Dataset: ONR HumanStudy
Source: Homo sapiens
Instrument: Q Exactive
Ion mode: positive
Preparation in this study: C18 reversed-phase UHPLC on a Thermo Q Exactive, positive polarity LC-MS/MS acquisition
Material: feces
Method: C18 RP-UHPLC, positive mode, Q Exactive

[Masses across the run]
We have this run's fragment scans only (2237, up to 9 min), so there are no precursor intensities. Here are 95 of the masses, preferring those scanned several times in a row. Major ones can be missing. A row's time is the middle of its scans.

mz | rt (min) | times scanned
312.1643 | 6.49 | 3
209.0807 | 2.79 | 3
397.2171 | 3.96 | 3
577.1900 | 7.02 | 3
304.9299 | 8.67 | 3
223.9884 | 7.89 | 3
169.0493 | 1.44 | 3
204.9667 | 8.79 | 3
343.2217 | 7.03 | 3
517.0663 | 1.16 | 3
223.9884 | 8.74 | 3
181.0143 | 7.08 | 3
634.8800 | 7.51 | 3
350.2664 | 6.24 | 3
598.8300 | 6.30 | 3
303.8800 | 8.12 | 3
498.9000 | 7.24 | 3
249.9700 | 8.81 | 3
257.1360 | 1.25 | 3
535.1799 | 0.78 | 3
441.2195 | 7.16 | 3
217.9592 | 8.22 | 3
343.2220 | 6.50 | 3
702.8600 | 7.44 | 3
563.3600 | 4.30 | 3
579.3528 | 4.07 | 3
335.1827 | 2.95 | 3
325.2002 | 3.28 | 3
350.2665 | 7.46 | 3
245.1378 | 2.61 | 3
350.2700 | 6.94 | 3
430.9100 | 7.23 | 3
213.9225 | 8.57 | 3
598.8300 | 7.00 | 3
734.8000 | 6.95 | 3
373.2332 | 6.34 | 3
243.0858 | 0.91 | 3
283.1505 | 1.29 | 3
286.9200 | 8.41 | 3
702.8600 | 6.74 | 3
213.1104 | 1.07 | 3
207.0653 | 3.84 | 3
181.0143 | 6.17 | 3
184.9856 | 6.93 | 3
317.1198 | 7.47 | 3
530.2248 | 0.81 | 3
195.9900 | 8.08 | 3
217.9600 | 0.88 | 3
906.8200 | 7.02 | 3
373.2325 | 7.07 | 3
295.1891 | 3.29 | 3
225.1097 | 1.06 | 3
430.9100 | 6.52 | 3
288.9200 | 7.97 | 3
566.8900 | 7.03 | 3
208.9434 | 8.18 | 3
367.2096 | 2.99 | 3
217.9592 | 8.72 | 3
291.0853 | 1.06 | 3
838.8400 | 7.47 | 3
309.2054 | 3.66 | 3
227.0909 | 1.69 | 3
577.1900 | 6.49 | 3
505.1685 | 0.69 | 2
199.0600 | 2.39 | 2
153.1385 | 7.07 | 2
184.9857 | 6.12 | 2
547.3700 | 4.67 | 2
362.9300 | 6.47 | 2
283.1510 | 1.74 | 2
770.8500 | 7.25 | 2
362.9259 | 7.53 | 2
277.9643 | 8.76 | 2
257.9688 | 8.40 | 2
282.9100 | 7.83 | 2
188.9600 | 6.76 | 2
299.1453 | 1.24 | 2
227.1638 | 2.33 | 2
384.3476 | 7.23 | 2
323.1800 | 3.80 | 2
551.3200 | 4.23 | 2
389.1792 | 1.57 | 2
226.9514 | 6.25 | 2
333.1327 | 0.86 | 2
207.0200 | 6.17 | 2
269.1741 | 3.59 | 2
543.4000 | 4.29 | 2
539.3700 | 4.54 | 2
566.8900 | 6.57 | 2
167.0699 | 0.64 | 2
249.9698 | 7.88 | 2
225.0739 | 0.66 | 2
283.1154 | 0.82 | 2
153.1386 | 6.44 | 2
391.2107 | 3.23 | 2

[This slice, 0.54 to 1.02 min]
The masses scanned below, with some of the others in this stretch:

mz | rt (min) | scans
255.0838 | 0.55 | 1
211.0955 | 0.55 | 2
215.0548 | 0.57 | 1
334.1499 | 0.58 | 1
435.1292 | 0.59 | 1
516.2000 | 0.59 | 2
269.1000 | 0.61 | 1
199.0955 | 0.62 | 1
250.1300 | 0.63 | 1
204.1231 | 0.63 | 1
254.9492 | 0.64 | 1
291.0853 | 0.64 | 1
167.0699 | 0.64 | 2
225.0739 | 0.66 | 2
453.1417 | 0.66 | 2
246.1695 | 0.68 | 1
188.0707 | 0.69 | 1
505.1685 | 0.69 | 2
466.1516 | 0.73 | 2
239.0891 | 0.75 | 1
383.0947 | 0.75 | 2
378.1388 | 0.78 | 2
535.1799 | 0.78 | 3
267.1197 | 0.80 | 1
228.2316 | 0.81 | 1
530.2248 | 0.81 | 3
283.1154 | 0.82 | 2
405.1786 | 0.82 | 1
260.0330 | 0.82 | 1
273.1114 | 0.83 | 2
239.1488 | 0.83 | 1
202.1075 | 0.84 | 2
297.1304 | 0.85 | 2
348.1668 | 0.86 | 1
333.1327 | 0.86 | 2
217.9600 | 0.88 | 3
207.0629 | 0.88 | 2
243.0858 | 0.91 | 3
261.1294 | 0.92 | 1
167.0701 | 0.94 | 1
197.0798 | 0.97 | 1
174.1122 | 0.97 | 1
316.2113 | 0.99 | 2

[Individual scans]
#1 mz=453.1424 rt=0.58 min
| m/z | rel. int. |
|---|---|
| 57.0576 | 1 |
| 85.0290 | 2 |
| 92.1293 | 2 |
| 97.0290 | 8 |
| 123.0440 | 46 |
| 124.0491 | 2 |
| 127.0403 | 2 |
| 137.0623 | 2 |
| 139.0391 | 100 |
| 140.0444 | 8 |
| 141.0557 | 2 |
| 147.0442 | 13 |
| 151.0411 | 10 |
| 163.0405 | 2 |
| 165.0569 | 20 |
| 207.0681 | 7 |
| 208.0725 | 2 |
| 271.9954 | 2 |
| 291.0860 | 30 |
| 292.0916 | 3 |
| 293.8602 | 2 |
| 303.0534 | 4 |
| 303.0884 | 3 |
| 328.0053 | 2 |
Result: Likely formula C21H24O11 ([M+H]+, ion C21H25O11+). Confidence 0.99. Likely class: Flavonoids.
Candidates for C21H24O11 [M+H]+, with the chance of each: Catechin 7-O-glucopyranoside, OCC1OC(Oc2cc(O)c3c(c2)OC(c2ccc(O)c(O)c2)C(O)C3)C(O)C(O)C1O: 0.50 | Catechin-5-O-glucoside, OCC1OC(Oc2cc(O)cc3c2CC(O)C(c2ccc(O)c(O)c2)O3)C(O)C(O)C1O: 0.17 | Catechin 4'-O-glucopyranoside, OCC1OC(Oc2ccc(C3Oc4cc(O)cc(O)c4CC3O)cc2O)C(O)C(O)C1O: 0.07 | Catechin 3'-glucoside, OCC1OC(Oc2cc(C3Oc4cc(O)cc(O)c4CC3O)ccc2O)C(O)C(O)C1O: 0.05 | other: 0.21
Fragment ions: m/z 97.0290 C5H5O2+ | m/z 123.0440 C7H7O2+ | m/z 139.0391 C7H7O3+ | m/z 147.0442 C9H7O2+ | m/z 291.0860 C15H15O6+

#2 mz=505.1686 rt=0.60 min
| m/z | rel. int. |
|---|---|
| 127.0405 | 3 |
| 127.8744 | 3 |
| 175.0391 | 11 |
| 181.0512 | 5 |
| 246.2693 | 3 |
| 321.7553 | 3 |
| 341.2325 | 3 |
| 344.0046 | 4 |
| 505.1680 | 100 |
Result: Likely formula C23H30O11 ([M+Na]+, ion C23H30NaO11+). This scan alone may not settle the call. Confidence 0.90.
Fragment ions: m/z 127.0405 C6H7O3+ | m/z 175.0391 C10H7O3+ | m/z 181.0512 C9H9O4+ | m/z 505.1680 C23H30NaO11+ precursor

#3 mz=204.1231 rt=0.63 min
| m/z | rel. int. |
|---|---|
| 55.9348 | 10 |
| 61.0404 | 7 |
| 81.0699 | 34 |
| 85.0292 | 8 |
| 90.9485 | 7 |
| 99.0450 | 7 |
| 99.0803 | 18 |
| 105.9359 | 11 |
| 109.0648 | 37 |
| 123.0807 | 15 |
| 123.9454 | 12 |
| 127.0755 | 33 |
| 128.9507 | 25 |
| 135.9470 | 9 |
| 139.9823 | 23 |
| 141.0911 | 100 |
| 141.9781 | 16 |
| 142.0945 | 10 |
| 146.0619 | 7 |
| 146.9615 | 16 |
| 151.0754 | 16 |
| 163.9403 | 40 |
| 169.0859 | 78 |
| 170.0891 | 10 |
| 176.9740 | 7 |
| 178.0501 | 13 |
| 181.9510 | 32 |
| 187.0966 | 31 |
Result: Likely formula C9H14O4 ([M+NH4]+, ion C9H18NO4+). Confidence 0.96.
Candidates for C9H14O4 [M+NH4]+, with the chance of each: 1,1-Cyclopentanediacetic acid, O=C(O)CC1(CC(=O)O)CCCC1: 0.25 | 3-(2,2-dimethyl-5-oxooxolan-3-yl)propanoic acid, CC1(C)OC(=O)CC1CCC(=O)O: 0.04 | other: 0.71
Fragment ions: m/z 81.0699 C6H9+ | m/z 85.0292 C4H5O2+ | m/z 99.0450 C5H7O2+ | m/z 99.0803 C6H11O+ | m/z 109.0648 C7H9O+ | m/z 127.0755 C7H11O2+ | m/z 141.0911 C8H13O2+ | m/z 151.0754 C9H11O2+ | m/z 169.0859 C9H13O3+ | m/z 187.0966 C9H15O4+

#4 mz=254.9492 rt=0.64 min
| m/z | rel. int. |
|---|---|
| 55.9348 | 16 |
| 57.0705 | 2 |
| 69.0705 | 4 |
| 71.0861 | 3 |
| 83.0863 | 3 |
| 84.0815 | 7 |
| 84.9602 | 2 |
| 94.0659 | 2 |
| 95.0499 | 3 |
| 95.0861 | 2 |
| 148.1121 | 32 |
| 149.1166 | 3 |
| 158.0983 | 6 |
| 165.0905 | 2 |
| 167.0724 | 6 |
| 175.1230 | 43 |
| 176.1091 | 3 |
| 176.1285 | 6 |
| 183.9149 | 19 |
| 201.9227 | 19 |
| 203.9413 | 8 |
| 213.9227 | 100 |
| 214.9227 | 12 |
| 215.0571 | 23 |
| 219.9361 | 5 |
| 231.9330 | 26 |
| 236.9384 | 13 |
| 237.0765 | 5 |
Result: Likely iron adduct ion: FeC4H9NO6S+. Confidence 0.65.

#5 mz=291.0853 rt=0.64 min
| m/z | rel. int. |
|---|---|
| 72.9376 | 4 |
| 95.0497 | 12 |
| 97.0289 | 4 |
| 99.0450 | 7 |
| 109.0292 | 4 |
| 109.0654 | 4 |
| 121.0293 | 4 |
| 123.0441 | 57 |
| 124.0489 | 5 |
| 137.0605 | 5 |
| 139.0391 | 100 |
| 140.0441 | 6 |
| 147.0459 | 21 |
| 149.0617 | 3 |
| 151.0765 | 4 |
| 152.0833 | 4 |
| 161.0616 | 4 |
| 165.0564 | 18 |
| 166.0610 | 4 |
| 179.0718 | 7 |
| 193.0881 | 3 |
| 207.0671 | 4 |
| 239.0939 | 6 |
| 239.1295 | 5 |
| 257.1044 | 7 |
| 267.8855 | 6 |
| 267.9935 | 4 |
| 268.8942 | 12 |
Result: Likely epicatechin, Oc1cc(O)c2c(c1)OC(c1ccc(O)c(O)c1)C(O)C2 (C15H14O6, [M+H]+). Confidence 0.80. Likely class: Flavonoids.
Candidates for C15H14O6 [M+H]+, with the chance of each: epicatechin, Oc1cc(O)c2c(c1)OC(c1ccc(O)c(O)c1)C(O)C2: 0.80 | other: 0.20
Fragment ions: m/z 95.0497 C6H7O+ | m/z 97.0289 C5H5O2+ | m/z 99.0450 C5H7O2+ | m/z 123.0441 C7H7O2+ | m/z 137.0605 C8H9O2+ | m/z 139.0391 C7H7O3+ | m/z 179.0718 C10H11O3+

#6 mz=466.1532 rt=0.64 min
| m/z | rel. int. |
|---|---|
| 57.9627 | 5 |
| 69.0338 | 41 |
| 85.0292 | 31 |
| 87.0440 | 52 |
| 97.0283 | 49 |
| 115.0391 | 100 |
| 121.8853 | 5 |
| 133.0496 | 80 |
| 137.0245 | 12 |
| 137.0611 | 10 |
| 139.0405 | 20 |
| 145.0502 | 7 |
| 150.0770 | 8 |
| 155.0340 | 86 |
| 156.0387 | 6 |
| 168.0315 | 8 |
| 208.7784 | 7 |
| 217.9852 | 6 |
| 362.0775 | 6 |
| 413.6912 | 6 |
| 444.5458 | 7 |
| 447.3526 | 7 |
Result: Composition C18H28NO13+; not identified further. This scan alone may not settle the call. Confidence 0.96.
Fragment ions: m/z 69.0338 C4H5O+ | m/z 85.0292 C4H5O2+ | m/z 87.0440 C4H7O2+ | m/z 97.0283 C5H5O2+ | m/z 115.0391 C5H7O3+ | m/z 133.0496 C5H9O4+ | m/z 137.0245 C7H5O3+ | m/z 137.0611 C8H9O2+ | m/z 145.0502 C6H9O4+ | m/z 150.0770 C5H12NO4+ | m/z 155.0340 C7H7O4+

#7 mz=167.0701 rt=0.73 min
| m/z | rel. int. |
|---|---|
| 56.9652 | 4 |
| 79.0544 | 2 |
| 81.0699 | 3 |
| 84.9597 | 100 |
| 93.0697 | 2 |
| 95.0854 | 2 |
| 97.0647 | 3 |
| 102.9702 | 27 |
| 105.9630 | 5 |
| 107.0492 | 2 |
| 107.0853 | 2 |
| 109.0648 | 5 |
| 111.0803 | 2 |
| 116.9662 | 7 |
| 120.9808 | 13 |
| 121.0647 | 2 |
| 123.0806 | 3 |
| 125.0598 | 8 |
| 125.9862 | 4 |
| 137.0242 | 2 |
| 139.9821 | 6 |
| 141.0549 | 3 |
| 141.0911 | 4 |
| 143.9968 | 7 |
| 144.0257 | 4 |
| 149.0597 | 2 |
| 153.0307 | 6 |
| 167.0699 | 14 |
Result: Composition C9H11O3+; not identified further. This scan alone may not settle the call. Some main peaks are unassigned, so the spectrum may be mixed.

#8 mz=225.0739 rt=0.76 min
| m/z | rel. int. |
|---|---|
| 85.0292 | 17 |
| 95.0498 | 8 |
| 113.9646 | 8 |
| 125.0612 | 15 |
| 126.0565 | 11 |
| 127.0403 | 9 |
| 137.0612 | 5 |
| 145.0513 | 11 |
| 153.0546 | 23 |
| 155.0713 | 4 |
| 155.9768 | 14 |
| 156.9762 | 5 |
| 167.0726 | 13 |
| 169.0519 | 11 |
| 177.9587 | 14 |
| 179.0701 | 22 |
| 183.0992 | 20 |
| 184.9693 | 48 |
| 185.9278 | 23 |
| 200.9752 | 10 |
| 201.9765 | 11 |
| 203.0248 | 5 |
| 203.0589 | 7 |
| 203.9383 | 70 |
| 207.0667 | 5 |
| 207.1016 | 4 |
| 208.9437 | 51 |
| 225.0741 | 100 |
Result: Tentative composition C9H14NaO5+. This ion alone may not settle the call.

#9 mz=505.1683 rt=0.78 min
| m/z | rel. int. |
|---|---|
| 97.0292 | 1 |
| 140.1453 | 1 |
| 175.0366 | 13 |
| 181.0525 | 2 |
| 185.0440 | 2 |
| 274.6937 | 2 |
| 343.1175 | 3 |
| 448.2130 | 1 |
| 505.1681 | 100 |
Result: Likely formula C23H30O11 ([M+Na]+, ion C23H30NaO11+). Confidence 0.94.
Fragment ions: m/z 97.0292 C5H5O2+ | m/z 175.0366 C8H8NaO3+ | m/z 185.0440 C8H9O5+ | m/z 505.1681 C23H30NaO11+ precursor

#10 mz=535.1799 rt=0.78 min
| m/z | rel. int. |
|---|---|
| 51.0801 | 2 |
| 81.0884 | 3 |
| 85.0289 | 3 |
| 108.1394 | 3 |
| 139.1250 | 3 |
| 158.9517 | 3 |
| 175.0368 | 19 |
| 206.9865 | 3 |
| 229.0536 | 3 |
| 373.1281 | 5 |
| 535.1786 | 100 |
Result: Likely formula C24H32O12 ([M+Na]+, ion C24H32NaO12+). This scan alone may not settle the call. Confidence 0.83.
Fragment ions: m/z 85.0289 C4H5O2+ | m/z 175.0368 C8H8NaO3+ | m/z 229.0536 C6H13O9+ | m/z 535.1786 C24H32NaO12+ precursor

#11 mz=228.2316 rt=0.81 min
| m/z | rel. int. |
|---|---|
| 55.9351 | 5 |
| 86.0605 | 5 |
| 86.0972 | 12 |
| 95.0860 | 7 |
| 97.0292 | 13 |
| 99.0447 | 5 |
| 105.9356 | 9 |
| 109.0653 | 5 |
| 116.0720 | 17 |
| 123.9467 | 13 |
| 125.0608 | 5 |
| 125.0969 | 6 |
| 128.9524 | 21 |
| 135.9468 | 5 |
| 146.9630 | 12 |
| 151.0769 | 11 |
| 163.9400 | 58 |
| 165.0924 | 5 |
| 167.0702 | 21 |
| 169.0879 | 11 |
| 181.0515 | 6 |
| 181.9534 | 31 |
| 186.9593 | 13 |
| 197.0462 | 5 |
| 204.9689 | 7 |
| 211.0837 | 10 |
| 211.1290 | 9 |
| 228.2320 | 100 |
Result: Tentative composition C14H30NO+. This scan alone may not settle the call. Some main peaks are unassigned, so the spectrum may be mixed.

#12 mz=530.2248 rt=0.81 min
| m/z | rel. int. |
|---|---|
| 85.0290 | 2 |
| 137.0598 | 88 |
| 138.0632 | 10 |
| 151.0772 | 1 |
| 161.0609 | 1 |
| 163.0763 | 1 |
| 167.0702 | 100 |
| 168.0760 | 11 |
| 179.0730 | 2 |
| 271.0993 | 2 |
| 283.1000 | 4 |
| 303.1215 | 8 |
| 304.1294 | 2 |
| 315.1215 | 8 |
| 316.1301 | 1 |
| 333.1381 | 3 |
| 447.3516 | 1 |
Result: Elutes with scan 10, and together they fit one molecule, C24H32O12, as [M+Na]+ there and [M+NH4]+ here. The ion is then C24H36NO12+.
Fragment ions: m/z 137.0598 C8H9O2+ | m/z 167.0702 C9H11O3+ | m/z 303.1215 C17H19O5+

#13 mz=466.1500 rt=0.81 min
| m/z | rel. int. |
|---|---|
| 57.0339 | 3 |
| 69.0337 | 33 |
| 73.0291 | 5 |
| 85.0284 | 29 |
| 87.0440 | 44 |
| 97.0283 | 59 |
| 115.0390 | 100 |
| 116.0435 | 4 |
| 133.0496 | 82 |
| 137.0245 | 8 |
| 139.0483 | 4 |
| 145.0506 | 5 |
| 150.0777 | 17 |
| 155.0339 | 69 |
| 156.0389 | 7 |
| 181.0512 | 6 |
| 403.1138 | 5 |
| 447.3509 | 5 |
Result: Likely formula C18H24O13 ([M+NH4]+, ion C18H28NO13+). This scan alone may not settle the call. Confidence 0.80.
Candidates for C18H24O13 [M+NH4]+, with the chance of each: O=C(OC1OC(COC2OCC(O)(CO)C2O)C(O)C(O)C1O)c1ccc(O)c(O)c1: 0.10 | O=C(O)c1ccc(O)c(OC2OC(COC3OCC(O)(CO)C3O)C(O)C(O)C2O)c1 (in silico): 0.03 | O=C(O)c1ccc(OC2OC(COC3OCC(O)(CO)C3O)C(O)C(O)C2O)c(O)c1 (in silico): 0.03 | other: 0.84
Fragment ions: m/z 69.0337 C4H5O+ | m/z 73.0291 C3H5O2+ | m/z 85.0284 C4H5O2+ | m/z 87.0440 C4H7O2+ | m/z 97.0283 C5H5O2+ | m/z 115.0390 C5H7O3+ | m/z 133.0496 C5H9O4+ | m/z 137.0245 C7H5O3+ | m/z 145.0506 C6H9O4+ | m/z 155.0339 C7H7O4+ | m/z 181.0512 C9H9O4+

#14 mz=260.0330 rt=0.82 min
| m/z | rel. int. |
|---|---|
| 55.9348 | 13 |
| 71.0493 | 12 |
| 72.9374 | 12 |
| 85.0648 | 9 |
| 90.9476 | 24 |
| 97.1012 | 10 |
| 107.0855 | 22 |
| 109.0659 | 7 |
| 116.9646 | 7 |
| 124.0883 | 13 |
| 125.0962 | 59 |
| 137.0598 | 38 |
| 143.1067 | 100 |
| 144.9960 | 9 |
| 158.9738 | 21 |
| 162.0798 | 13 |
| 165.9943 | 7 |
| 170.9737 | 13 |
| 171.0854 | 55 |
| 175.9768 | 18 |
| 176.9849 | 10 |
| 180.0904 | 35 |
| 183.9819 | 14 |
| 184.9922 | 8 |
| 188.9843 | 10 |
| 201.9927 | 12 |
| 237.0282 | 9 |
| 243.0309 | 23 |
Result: Fragments with one fitting formula: 109.0659 C7H9O+. No confident formula. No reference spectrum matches.

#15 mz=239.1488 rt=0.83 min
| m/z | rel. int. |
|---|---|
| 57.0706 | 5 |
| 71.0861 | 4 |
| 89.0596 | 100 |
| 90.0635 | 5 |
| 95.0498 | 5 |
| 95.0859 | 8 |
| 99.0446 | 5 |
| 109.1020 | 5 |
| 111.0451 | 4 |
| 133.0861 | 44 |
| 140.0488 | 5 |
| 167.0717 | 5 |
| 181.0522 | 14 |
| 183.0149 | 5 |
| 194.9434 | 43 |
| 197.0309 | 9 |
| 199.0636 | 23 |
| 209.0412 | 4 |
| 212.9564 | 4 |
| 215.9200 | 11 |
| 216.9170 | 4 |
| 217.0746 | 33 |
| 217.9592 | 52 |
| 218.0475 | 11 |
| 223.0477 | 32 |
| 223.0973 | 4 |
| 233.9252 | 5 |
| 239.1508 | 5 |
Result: Composition C10H23O6+; not identified further. This scan alone may not settle the call. Some main peaks are unassigned, so the spectrum may be mixed.

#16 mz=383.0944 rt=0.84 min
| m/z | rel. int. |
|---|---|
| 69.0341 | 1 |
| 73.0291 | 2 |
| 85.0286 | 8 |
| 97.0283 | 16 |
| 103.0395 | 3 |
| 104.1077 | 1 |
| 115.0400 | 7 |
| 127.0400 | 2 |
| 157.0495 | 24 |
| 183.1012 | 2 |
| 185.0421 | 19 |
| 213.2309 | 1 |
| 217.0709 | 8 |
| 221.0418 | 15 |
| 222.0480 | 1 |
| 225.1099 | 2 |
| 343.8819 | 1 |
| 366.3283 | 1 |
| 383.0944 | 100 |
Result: Likely formula C15H20O10 ([M+Na]+, ion C15H20NaO10+). Confidence 0.85.
Fragment ions: m/z 69.0341 C4H5O+ | m/z 73.0291 C3H5O2+ | m/z 85.0286 C4H5O2+ | m/z 97.0283 C5H5O2+ | m/z 103.0395 C4H7O3+ | m/z 115.0400 C5H7O3+ | m/z 127.0400 C6H7O3+ | m/z 157.0495 C7H9O4+ | m/z 183.1012 C10H15O3+ | m/z 185.0421 C6H10NaO5+ | m/z 217.0709 C9H13O6+ | m/z 221.0418 C9H10NaO5+ | m/z 383.0944 C15H20NaO10+ precursor

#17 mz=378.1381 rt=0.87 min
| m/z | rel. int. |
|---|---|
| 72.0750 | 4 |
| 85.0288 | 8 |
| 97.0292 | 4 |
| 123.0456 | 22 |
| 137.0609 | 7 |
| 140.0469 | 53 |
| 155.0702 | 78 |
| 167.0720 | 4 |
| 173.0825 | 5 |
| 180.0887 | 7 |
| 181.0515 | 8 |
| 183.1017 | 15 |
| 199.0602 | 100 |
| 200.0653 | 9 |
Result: Comes out with scan 16, and together they fit one molecule, C15H20O10, as [M+Na]+ there and [M+NH4]+ here. [M+NH4]+ of C15H20O10: Glucosyringic acid, COc1cc(C(=O)O)cc(OC)c1OC1OC(CO)C(O)C(O)C1O, or an isomer much like it. Confidence 0.93. Likely class: Tannins.
Candidates for C15H20O10 [M+NH4]+, with the chance of each: Glucosyringic acid, COc1cc(C(=O)O)cc(OC)c1OC1OC(CO)C(O)C(O)C1O: 0.40 | Benzoic acid + 1O, 2MeO, O-Hex, COc1cc(C(=O)OC2OC(CO)C(O)C(O)C2O)cc(OC)c1O: 0.12 | other: 0.48
Fragment ions: m/z 85.0288 C4H5O2+ | m/z 97.0292 C5H5O2+ | m/z 123.0456 C7H7O2+ | m/z 137.0609 C8H9O2+ | m/z 155.0702 C8H11O3+ | m/z 183.1017 C10H15O3+ | m/z 199.0602 C9H11O5+

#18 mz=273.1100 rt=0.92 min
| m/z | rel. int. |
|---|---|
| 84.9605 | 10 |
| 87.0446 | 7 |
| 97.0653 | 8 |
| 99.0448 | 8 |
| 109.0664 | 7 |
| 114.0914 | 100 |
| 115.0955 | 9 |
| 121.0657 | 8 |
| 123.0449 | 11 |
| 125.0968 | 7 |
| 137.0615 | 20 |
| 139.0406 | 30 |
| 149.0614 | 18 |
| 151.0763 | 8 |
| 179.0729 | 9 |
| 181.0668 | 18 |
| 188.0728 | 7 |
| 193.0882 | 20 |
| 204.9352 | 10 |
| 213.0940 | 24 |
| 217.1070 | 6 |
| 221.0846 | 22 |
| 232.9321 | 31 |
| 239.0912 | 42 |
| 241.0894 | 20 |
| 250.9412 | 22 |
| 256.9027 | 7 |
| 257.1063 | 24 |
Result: Composition C16H17O4+; not identified further. This scan alone may not settle the call. Some main peaks are unassigned, so the spectrum may be mixed.

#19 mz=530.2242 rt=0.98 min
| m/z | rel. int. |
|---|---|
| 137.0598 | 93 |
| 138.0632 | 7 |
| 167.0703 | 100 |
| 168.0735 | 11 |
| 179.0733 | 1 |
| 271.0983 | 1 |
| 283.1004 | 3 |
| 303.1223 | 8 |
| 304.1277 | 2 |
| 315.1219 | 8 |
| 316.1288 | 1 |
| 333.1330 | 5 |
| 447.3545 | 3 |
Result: Appears at about the same time as scan 10, and together they fit one molecule, C24H32O12, as [M+Na]+ there and [M+NH4]+ here. The ion is then C24H36NO12+.
Fragment ions: m/z 137.0598 C8H9O2+ | m/z 167.0703 C9H11O3+ | m/z 303.1223 C17H19O5+ | m/z 333.1330 C18H21O6+

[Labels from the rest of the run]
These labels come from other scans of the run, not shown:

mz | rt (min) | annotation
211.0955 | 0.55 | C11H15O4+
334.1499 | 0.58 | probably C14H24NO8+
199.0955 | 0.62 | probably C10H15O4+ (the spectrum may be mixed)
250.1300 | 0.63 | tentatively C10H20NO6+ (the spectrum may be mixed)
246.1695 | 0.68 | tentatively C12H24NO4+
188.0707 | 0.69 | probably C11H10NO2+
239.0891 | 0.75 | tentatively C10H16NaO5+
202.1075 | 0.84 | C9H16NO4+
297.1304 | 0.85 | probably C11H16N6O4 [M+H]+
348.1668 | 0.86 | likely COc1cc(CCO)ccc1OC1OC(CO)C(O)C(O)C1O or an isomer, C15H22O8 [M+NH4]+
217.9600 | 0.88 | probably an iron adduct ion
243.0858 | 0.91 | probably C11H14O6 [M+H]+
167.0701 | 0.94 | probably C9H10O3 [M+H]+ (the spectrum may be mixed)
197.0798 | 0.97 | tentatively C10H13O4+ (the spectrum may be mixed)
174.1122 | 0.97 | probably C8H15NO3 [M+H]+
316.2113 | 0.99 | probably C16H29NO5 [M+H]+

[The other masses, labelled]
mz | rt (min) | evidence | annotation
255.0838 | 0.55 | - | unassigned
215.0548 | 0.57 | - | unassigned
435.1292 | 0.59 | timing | probably [M+H-H2O]+ of the molecule that gives 453.1417 (C21H24O11)
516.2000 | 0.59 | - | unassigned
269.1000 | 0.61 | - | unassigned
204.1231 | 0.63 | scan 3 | probably C9H14O4 [M+NH4]+
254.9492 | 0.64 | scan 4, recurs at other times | probably an iron adduct ion (perhaps background, or a peak's tail)
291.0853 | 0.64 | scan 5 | likely epicatechin, C15H14O6 [M+H]+
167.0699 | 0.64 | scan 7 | probably C9H11O3+ (the spectrum may be mixed)
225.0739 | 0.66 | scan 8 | tentatively C9H14NaO5+
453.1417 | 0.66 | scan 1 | probably C21H24O11 [M+H]+
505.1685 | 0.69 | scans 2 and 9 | probably C23H30O11 [M+Na]+
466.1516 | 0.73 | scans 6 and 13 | probably C18H24O13 [M+NH4]+
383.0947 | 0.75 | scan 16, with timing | probably [M+Na]+ of the molecule that gives 378.1388 (Glucosyringic acid or an isomer)
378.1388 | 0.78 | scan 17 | Glucosyringic acid or an isomer, C15H20O10 [M+NH4]+
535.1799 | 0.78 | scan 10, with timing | probably [M+Na]+ of the molecule that gives 530.2248 (C24H32O12)
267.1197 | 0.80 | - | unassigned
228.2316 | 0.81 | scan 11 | tentatively C14H30NO+ (the spectrum may be mixed)
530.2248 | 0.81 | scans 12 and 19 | probably C24H32O12 [M+NH4]+
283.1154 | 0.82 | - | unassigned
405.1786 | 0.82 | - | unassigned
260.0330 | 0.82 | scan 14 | unassigned
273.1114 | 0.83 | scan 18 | probably C16H17O4+ (the spectrum may be mixed)
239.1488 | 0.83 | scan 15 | probably C10H23O6+ (the spectrum may be mixed)
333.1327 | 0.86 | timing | probably [2M+H]+ of the molecule that gives 167.0701 (C9H10O3)
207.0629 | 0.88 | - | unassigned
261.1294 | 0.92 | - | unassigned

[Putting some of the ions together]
- At 0.66 min, 2 masses probably come from one molecule, C21H24O11: 453.1417 [M+H]+ and 435.1292 [M+H-H2O]+.
- At 0.78 min, 2 masses probably come from one molecule, Glucosyringic acid or an isomer (C15H20O10): 378.1388 [M+NH4]+ and 383.0947 [M+Na]+.
- At 0.81 min, 2 masses probably come from one molecule, C24H32O12: 530.2248 [M+NH4]+ and 535.1799 [M+Na]+.
- At 0.94 min, 2 masses probably come from one molecule, C9H10O3: 167.0701 [M+H]+ and 333.1327 [2M+H]+.